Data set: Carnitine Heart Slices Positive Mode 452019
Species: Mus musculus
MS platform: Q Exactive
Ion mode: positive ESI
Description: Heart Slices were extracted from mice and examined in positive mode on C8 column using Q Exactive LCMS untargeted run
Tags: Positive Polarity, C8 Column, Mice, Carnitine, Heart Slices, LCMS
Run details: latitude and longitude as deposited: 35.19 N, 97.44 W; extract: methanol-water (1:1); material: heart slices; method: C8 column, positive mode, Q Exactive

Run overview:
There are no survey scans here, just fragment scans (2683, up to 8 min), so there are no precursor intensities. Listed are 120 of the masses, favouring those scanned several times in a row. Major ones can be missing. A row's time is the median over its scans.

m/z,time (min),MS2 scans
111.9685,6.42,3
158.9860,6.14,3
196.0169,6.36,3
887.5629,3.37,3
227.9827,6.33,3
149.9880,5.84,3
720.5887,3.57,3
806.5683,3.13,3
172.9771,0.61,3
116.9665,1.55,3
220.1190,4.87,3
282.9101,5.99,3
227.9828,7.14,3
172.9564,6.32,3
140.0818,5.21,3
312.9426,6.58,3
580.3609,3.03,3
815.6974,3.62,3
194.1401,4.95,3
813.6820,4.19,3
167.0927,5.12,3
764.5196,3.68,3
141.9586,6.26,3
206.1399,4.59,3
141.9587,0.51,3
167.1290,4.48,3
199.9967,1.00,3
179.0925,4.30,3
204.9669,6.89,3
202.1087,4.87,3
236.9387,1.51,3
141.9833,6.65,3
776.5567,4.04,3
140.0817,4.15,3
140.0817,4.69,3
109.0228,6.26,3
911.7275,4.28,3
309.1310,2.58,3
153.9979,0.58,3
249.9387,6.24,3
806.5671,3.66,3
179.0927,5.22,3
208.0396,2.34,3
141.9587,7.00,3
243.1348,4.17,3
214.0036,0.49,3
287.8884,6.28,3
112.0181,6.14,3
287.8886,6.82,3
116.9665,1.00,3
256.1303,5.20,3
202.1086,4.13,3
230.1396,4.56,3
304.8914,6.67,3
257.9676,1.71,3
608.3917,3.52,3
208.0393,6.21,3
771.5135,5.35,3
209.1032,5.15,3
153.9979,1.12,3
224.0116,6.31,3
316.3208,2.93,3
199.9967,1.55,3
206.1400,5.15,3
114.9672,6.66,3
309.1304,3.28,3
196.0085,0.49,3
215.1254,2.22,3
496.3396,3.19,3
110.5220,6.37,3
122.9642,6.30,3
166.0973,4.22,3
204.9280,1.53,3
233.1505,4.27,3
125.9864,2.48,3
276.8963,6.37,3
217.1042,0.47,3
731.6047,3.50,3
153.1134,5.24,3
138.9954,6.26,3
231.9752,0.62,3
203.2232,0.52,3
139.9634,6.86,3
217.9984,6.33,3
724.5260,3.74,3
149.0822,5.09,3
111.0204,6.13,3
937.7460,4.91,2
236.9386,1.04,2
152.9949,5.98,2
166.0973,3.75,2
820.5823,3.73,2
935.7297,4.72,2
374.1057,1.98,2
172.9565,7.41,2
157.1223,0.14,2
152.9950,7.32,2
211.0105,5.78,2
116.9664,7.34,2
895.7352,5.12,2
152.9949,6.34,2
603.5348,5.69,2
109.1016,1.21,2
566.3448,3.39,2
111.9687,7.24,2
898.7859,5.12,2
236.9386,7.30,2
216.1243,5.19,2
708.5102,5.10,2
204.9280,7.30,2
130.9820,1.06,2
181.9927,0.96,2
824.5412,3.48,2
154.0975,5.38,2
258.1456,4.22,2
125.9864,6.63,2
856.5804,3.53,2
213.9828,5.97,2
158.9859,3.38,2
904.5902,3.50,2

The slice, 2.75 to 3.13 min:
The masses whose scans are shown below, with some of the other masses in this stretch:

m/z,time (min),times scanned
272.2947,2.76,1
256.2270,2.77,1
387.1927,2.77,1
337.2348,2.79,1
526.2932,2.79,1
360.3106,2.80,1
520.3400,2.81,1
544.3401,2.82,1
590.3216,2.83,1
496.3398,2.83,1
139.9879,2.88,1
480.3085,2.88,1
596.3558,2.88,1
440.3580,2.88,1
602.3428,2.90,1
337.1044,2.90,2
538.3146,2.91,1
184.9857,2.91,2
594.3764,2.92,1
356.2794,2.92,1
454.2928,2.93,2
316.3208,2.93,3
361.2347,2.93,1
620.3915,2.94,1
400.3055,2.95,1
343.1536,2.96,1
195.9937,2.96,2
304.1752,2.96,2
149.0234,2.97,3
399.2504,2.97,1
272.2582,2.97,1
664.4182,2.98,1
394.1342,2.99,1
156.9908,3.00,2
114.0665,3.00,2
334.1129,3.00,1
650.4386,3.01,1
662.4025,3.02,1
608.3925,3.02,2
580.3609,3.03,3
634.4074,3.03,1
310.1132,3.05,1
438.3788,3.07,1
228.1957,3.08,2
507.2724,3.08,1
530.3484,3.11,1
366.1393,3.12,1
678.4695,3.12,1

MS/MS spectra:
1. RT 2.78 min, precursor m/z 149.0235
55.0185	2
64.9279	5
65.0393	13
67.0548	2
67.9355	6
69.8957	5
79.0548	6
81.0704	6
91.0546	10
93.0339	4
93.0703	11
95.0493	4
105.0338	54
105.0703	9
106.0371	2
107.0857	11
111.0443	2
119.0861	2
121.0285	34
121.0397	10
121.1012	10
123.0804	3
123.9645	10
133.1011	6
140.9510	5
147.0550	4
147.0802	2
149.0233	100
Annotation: Composition C8H5O3+; not identified further.
Peak assignments:
  65.0393 C5H5+ (C3O3 lost)
  93.0339 C6H5O+ (C2O2 lost)
  105.0338 C7H5O+ (CO2 lost)
  121.0285 C7H5O2+ (CO lost)
  149.0233 C8H5O3+ (precursor)

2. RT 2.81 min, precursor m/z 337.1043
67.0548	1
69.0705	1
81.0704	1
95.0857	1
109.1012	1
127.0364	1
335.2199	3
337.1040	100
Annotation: Tentative composition C18H18NaO5+.
Peak assignments:
  67.0548 C5H7+
  69.0705 C5H9+
  81.0704 C6H9+
  95.0857 C7H11+
  109.1012 C8H13+
  127.0364 C4H8NaO3+
  337.1040 C18H18NaO5+ (precursor)

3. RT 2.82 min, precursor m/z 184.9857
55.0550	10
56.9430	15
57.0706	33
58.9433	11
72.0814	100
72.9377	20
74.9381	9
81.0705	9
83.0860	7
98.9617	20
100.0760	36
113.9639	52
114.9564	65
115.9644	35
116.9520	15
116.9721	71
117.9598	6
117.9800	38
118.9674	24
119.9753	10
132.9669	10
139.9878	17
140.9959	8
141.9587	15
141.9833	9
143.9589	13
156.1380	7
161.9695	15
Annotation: Likely inorganic or metal-containing ion.

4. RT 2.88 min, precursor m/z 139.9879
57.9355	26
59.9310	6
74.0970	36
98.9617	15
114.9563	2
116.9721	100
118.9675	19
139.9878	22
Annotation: Likely inorganic or metal-containing ion.

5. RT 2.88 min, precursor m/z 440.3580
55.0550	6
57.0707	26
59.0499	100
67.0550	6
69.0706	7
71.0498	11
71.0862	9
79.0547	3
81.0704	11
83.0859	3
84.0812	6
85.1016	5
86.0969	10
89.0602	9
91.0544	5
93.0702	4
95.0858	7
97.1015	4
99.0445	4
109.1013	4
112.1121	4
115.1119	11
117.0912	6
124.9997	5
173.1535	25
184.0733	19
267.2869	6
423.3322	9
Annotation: Ion C22H50NO7+, likely [M+NH4]+ of C22H46O7; structure open. Likely class: Organooxygen compounds.
Structure candidates for C22H46O7 [M+NH4]+, most likely first:
  21% CCCCOCC(C)OCC(C)OCC(C)OCC(C)OCC(C)OCC(C)O
  12% CCCCOC(C)COC(C)COC(C)COC(C)COC(C)COC(C)CO
  67% something else
Peak assignments:
  55.0550 C4H7+
  57.0707 C4H9+
  59.0499 C3H7O+
  67.0550 C5H7+
  69.0706 C5H9+
  71.0498 C4H7O+
  71.0862 C5H11+
  81.0704 C6H9+
  85.1016 C6H13+
  89.0602 C4H9O2+
  91.0544 C7H7+
  95.0858 C7H11+
  99.0445 C5H7O2+
  109.1013 C8H13+
  115.1119 C7H15O+
  117.0912 C6H13O2+
  173.1535 C10H21O2+
  423.3322 C22H47O7+ (NH3 lost)

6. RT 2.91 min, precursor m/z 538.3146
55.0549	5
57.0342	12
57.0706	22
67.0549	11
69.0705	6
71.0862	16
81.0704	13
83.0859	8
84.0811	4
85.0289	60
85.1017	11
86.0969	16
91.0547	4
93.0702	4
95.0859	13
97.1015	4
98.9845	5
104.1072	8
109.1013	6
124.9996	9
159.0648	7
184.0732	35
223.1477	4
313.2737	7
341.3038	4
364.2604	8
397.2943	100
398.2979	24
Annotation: Composition C25H49NO9P+; not identified further. Likely class: Glycerophospholipids.
Peak assignments:
  55.0549 C4H7+
  57.0342 C3H5O+
  57.0706 C4H9+
  67.0549 C5H7+
  69.0705 C5H9+
  71.0862 C5H11+
  81.0704 C6H9+
  83.0859 C6H11+
  84.0811 C5H10N+
  85.0289 C4H5O2+
  85.1017 C6H13+
  86.0969 C5H12N+
  91.0547 C7H7+
  93.0702 C7H9+
  95.0859 C7H11+
  97.1015 C7H13+
  98.9845 H4O4P+
  104.1072 C5H14NO+
  109.1013 C8H13+
  124.9996 C2H6O4P+
  159.0648 C7H11O4+
  184.0732 C5H15NO4P+
  313.2737 C19H37O3+
  397.2943 C23H41O5+

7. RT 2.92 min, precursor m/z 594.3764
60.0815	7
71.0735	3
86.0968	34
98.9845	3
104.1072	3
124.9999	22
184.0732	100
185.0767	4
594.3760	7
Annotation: Likely the lipid PC 21:1;O (C29H57NO9P, [M]+).
Peak assignments:
  60.0815 C3H10N+
  86.0968 C5H12N+
  124.9999 C2H6O4P+
  184.0732 C5H15NO4P+
  594.3760 C29H57NO9P+ (precursor)

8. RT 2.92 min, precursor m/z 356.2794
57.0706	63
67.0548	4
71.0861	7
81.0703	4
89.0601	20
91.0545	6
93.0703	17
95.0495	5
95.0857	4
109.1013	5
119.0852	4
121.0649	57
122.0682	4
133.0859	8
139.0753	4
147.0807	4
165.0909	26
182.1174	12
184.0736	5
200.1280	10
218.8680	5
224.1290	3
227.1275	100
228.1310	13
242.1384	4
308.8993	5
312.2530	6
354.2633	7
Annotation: [M+NH4]+ of C20H34O4, probably CC(C)(C)CC(C)(C)c1ccc(OCCOCCOCCO)cc1.
Structure candidates for C20H34O4 [M+NH4]+, most likely first:
  71% CC(C)(C)CC(C)(C)c1ccc(OCCOCCOCCO)cc1
  29% something else
Peak assignments:
  57.0706 C4H9+
  71.0861 C5H11+
  81.0703 C6H9+
  91.0545 C7H7+
  93.0703 C7H9+
  95.0495 C6H7O+
  95.0857 C7H11+
  109.1013 C8H13+
  121.0649 C8H9O+
  165.0909 C10H13O2+
  182.1174 C10H16NO2+
  200.1280 C10H18NO3+
  227.1275 C12H19O4+
  242.1384 C12H20NO4+
  312.2530 C18H34NO3+ (C2H4O lost)

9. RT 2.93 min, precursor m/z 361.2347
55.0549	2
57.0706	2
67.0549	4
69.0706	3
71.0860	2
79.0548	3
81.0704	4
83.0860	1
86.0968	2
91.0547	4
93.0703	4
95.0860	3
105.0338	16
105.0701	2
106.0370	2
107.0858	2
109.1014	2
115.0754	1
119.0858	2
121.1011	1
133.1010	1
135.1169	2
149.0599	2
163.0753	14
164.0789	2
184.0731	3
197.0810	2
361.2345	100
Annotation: Appears at about the same time as scan 8, and together they fit one molecule, C20H34O4, as [M+NH4]+ there and [M+Na]+ here. From this scan alone: By mass alone: 135.1169 C10H15+, 133.1010 C10H13+, 121.1011 C9H13+, 119.0858 C9H11+, 109.1014 C8H13+, 107.0858 C8H11+, 105.0701 C8H9+, 95.0860 C7H11+, 93.0703 C7H9+, 91.0547 C7H7+, 86.0968 C5H12N+, 83.0860 C6H11+, 81.0704 C6H9+, 79.0548 C6H7+, 71.0860 C5H11+, 69.0706 C5H9+, 67.0549 C5H7+, 57.0706 C4H9+, 55.0549 C4H7+.

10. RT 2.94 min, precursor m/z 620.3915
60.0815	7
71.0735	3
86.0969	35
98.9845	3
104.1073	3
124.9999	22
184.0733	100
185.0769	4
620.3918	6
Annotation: Composition C31H59NO9P+; not identified further. Likely class: Glycerophospholipids.
Peak assignments:
  60.0815 C3H10N+
  86.0969 C5H12N+
  124.9999 C2H6O4P+
  184.0733 C5H15NO4P+
  620.3918 C31H59NO9P+ (precursor)

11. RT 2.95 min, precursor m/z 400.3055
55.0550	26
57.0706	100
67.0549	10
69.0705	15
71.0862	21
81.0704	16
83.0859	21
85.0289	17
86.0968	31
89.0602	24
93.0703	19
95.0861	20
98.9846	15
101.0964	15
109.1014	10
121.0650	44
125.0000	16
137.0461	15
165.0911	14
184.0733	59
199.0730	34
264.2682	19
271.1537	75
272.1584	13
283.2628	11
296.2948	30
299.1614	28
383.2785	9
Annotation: By mass alone: 137.0461 C5H5N4O+, 121.0650 C8H9O+, 109.1014 C8H13+, 101.0964 C6H13O+, 95.0861 C7H11+, 93.0703 C7H9+, 89.0602 C4H9O2+, 86.0968 C5H12N+, 85.0289 C4H5O2+, 83.0859 C6H11+, 81.0704 C6H9+, 71.0862 C5H11+, 69.0705 C5H9+, 67.0549 C5H7+, 57.0706 C4H9+, 55.0550 C4H7+.

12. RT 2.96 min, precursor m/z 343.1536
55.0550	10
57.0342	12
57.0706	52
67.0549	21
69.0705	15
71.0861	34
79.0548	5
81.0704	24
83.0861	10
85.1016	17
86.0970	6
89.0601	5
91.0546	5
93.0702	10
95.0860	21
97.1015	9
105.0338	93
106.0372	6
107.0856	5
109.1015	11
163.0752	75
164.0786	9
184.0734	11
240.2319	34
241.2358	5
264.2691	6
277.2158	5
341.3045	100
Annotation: Ion C20H23O5+, likely [M+H]+ of C20H22O5; structure open.
Peak assignments:
  55.0550 C4H7+
  57.0342 C3H5O+
  57.0706 C4H9+
  67.0549 C5H7+
  69.0705 C5H9+
  71.0861 C5H11+
  79.0548 C6H7+
  81.0704 C6H9+
  83.0861 C6H11+
  85.1016 C6H13+
  91.0546 C7H7+
  93.0702 C7H9+
  95.0860 C7H11+
  97.1015 C7H13+
  105.0338 C7H5O+
  107.0856 C8H11+
  109.1015 C8H13+
  163.0752 C10H11O2+

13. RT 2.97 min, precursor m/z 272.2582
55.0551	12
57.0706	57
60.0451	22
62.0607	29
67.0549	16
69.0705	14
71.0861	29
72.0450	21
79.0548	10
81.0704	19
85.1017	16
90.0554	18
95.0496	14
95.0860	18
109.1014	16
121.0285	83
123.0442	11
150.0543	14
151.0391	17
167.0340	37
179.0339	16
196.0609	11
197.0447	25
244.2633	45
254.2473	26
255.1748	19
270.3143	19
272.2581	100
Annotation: Tentative composition C16H34NO2+. This ion alone may not settle the call.
Peak assignments:
  55.0551 C4H7+
  57.0706 C4H9+
  60.0451 C2H6NO+
  62.0607 C2H8NO+
  67.0549 C5H7+
  69.0705 C5H9+
  71.0861 C5H11+
  72.0450 C3H6NO+
  79.0548 C6H7+
  81.0704 C6H9+
  85.1017 C6H13+
  90.0554 C3H8NO2+
  95.0496 C6H7O+
  95.0860 C7H11+
  109.1014 C8H13+
  244.2633 C15H34NO+ (CO lost)
  272.2581 C16H34NO2+ (precursor)

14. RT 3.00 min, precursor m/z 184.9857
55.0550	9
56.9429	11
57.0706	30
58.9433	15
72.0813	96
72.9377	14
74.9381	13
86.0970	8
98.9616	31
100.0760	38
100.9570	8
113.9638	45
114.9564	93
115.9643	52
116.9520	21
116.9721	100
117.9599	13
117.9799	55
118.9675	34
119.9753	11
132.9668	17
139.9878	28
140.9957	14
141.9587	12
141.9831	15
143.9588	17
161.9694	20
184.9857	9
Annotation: Likely inorganic or metal-containing ion.

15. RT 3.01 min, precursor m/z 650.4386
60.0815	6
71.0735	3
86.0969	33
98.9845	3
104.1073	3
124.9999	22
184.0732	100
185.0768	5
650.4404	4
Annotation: Likely the lipid PC 25:1;O (C33H65NO9P, [M]+).
Peak assignments:
  60.0815 C3H10N+
  86.0969 C5H12N+
  124.9999 C2H6O4P+
  184.0732 C5H15NO4P+
  650.4404 C33H65NO9P+ (precursor)

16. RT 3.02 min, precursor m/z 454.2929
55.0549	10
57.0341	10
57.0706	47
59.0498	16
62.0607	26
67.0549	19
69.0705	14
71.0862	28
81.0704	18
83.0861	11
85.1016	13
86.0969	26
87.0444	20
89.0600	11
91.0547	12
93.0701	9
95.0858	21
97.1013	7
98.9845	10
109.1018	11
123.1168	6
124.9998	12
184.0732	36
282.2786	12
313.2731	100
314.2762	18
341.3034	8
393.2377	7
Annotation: Composition C21H45NO7P+; not identified further.
Peak assignments:
  55.0549 C4H7+
  57.0341 C3H5O+
  57.0706 C4H9+
  59.0498 C3H7O+
  62.0607 C2H8NO+
  67.0549 C5H7+
  69.0705 C5H9+
  71.0862 C5H11+
  81.0704 C6H9+
  83.0861 C6H11+
  85.1016 C6H13+
  86.0969 C5H12N+
  87.0444 C4H7O2+
  89.0600 C4H9O2+
  91.0547 C7H7+
  93.0701 C7H9+
  95.0858 C7H11+
  97.1013 C7H13+
  98.9845 H4O4P+
  109.1018 C8H13+
  123.1168 C9H15+
  124.9998 C2H6O4P+
  184.0732 C5H15NO4P+

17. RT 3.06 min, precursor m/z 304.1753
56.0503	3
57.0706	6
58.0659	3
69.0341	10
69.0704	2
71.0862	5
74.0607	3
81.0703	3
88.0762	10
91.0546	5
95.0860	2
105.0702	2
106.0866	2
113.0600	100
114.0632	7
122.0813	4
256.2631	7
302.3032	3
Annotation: [M+NH4]+ of C14H22O6, probably C=C(C)C(=O)OCCOCCOCCOC(=O)C(=C)C. Likely class: Carboxylic acids and derivatives.
Structure candidates for C14H22O6 [M+NH4]+, most likely first:
  71% C=C(C)C(=O)OCCOCCOCCOC(=O)C(=C)C
  29% something else
Peak assignments:
  57.0706 C4H9+
  69.0341 C4H5O+
  71.0862 C5H11+
  91.0546 C7H7+
  113.0600 C6H9O2+

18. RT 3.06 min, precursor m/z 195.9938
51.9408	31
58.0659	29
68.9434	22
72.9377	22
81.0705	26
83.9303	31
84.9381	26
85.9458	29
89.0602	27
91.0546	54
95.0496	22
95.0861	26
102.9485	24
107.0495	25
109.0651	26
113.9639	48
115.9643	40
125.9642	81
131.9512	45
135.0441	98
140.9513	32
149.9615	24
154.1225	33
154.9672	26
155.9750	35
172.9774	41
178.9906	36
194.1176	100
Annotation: Likely inorganic or metal-containing ion.

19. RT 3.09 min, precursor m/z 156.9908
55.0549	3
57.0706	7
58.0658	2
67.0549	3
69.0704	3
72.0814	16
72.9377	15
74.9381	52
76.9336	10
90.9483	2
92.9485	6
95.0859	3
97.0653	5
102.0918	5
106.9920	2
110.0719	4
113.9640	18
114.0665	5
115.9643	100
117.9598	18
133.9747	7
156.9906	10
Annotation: Likely inorganic or metal-containing ion. A better scan would help confirm this.

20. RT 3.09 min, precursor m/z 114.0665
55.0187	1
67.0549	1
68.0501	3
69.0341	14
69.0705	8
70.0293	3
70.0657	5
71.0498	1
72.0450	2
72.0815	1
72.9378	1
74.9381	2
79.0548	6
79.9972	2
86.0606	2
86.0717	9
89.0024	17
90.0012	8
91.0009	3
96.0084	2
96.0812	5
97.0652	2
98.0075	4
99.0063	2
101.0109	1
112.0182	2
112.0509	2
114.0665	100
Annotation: Ion C4H8N3O+, likely [M+H]+ of C4H7N3O; structure open.

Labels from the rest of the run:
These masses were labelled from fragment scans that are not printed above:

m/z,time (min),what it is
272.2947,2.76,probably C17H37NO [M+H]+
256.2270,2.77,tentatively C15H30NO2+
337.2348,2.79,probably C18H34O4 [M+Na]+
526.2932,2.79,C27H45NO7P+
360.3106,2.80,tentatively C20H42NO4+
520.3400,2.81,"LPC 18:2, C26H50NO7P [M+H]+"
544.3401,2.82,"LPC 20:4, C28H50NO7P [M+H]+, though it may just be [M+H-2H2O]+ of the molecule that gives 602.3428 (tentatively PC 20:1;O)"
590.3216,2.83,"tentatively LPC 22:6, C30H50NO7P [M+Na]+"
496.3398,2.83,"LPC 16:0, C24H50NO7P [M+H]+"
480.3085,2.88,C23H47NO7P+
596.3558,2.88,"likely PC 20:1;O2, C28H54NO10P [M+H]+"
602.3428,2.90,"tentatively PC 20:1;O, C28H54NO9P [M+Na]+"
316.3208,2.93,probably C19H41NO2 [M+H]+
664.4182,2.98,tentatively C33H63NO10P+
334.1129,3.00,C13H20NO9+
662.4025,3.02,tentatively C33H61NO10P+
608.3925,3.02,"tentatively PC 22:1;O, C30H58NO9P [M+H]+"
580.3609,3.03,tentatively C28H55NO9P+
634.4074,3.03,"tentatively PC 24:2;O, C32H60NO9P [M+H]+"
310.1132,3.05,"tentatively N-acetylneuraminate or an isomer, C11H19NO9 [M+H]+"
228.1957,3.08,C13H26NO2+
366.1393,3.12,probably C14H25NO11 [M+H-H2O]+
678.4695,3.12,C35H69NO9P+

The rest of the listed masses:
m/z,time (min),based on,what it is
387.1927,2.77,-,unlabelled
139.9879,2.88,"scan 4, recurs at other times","probably an inorganic or metal-containing ion (perhaps background, or a peak's tail)"
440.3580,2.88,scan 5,probably C22H46O7 [M+NH4]+
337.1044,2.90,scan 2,tentatively C18H18NaO5+
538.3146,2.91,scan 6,C25H49NO9P+
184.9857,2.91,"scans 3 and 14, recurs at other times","probably an inorganic or metal-containing ion (perhaps background, or a peak's tail)"
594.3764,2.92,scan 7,"likely PC 21:1;O, C29H57NO9P [M]+"
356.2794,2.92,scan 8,"likely CC(C)(C)CC(C)(C)c1ccc(OCCOCCOCCO)cc1, C20H34O4 [M+NH4]+, usually a lab contaminant"
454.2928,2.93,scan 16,C21H45NO7P+
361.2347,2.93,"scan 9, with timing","probably [M+Na]+ of the molecule that gives 356.2794 (likely CC(C)(C)CC(C)(C)c1ccc(OCCOCCOCCO)cc1), usually a lab contaminant"
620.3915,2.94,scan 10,C31H59NO9P+
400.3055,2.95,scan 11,unlabelled
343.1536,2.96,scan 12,probably C20H22O5 [M+H]+
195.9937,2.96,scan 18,probably an inorganic or metal-containing ion
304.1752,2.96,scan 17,"likely C=C(C)C(=O)OCCOCCOCCOC(=O)C(=C)C, C14H22O6 [M+NH4]+, usually a lab contaminant"
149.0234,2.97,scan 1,C8H5O3+
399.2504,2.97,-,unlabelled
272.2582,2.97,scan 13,tentatively C16H34NO2+
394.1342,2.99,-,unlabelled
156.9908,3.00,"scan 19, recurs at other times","probably an inorganic or metal-containing ion (perhaps background, or a peak's tail)"
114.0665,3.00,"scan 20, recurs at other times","probably C4H7N3O [M+H]+ (perhaps background, or a peak's tail)"
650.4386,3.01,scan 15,"likely PC 25:1;O, C33H65NO9P [M]+"
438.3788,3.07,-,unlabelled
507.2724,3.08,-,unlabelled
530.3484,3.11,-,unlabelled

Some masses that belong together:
- At 2.92 min, 2 masses probably come from one molecule, likely CC(C)(C)CC(C)(C)c1ccc(OCCOCCOCCO)cc1 (C20H34O4), usually a lab contaminant: 356.2794 [M+NH4]+ and 361.2347 [M+Na]+.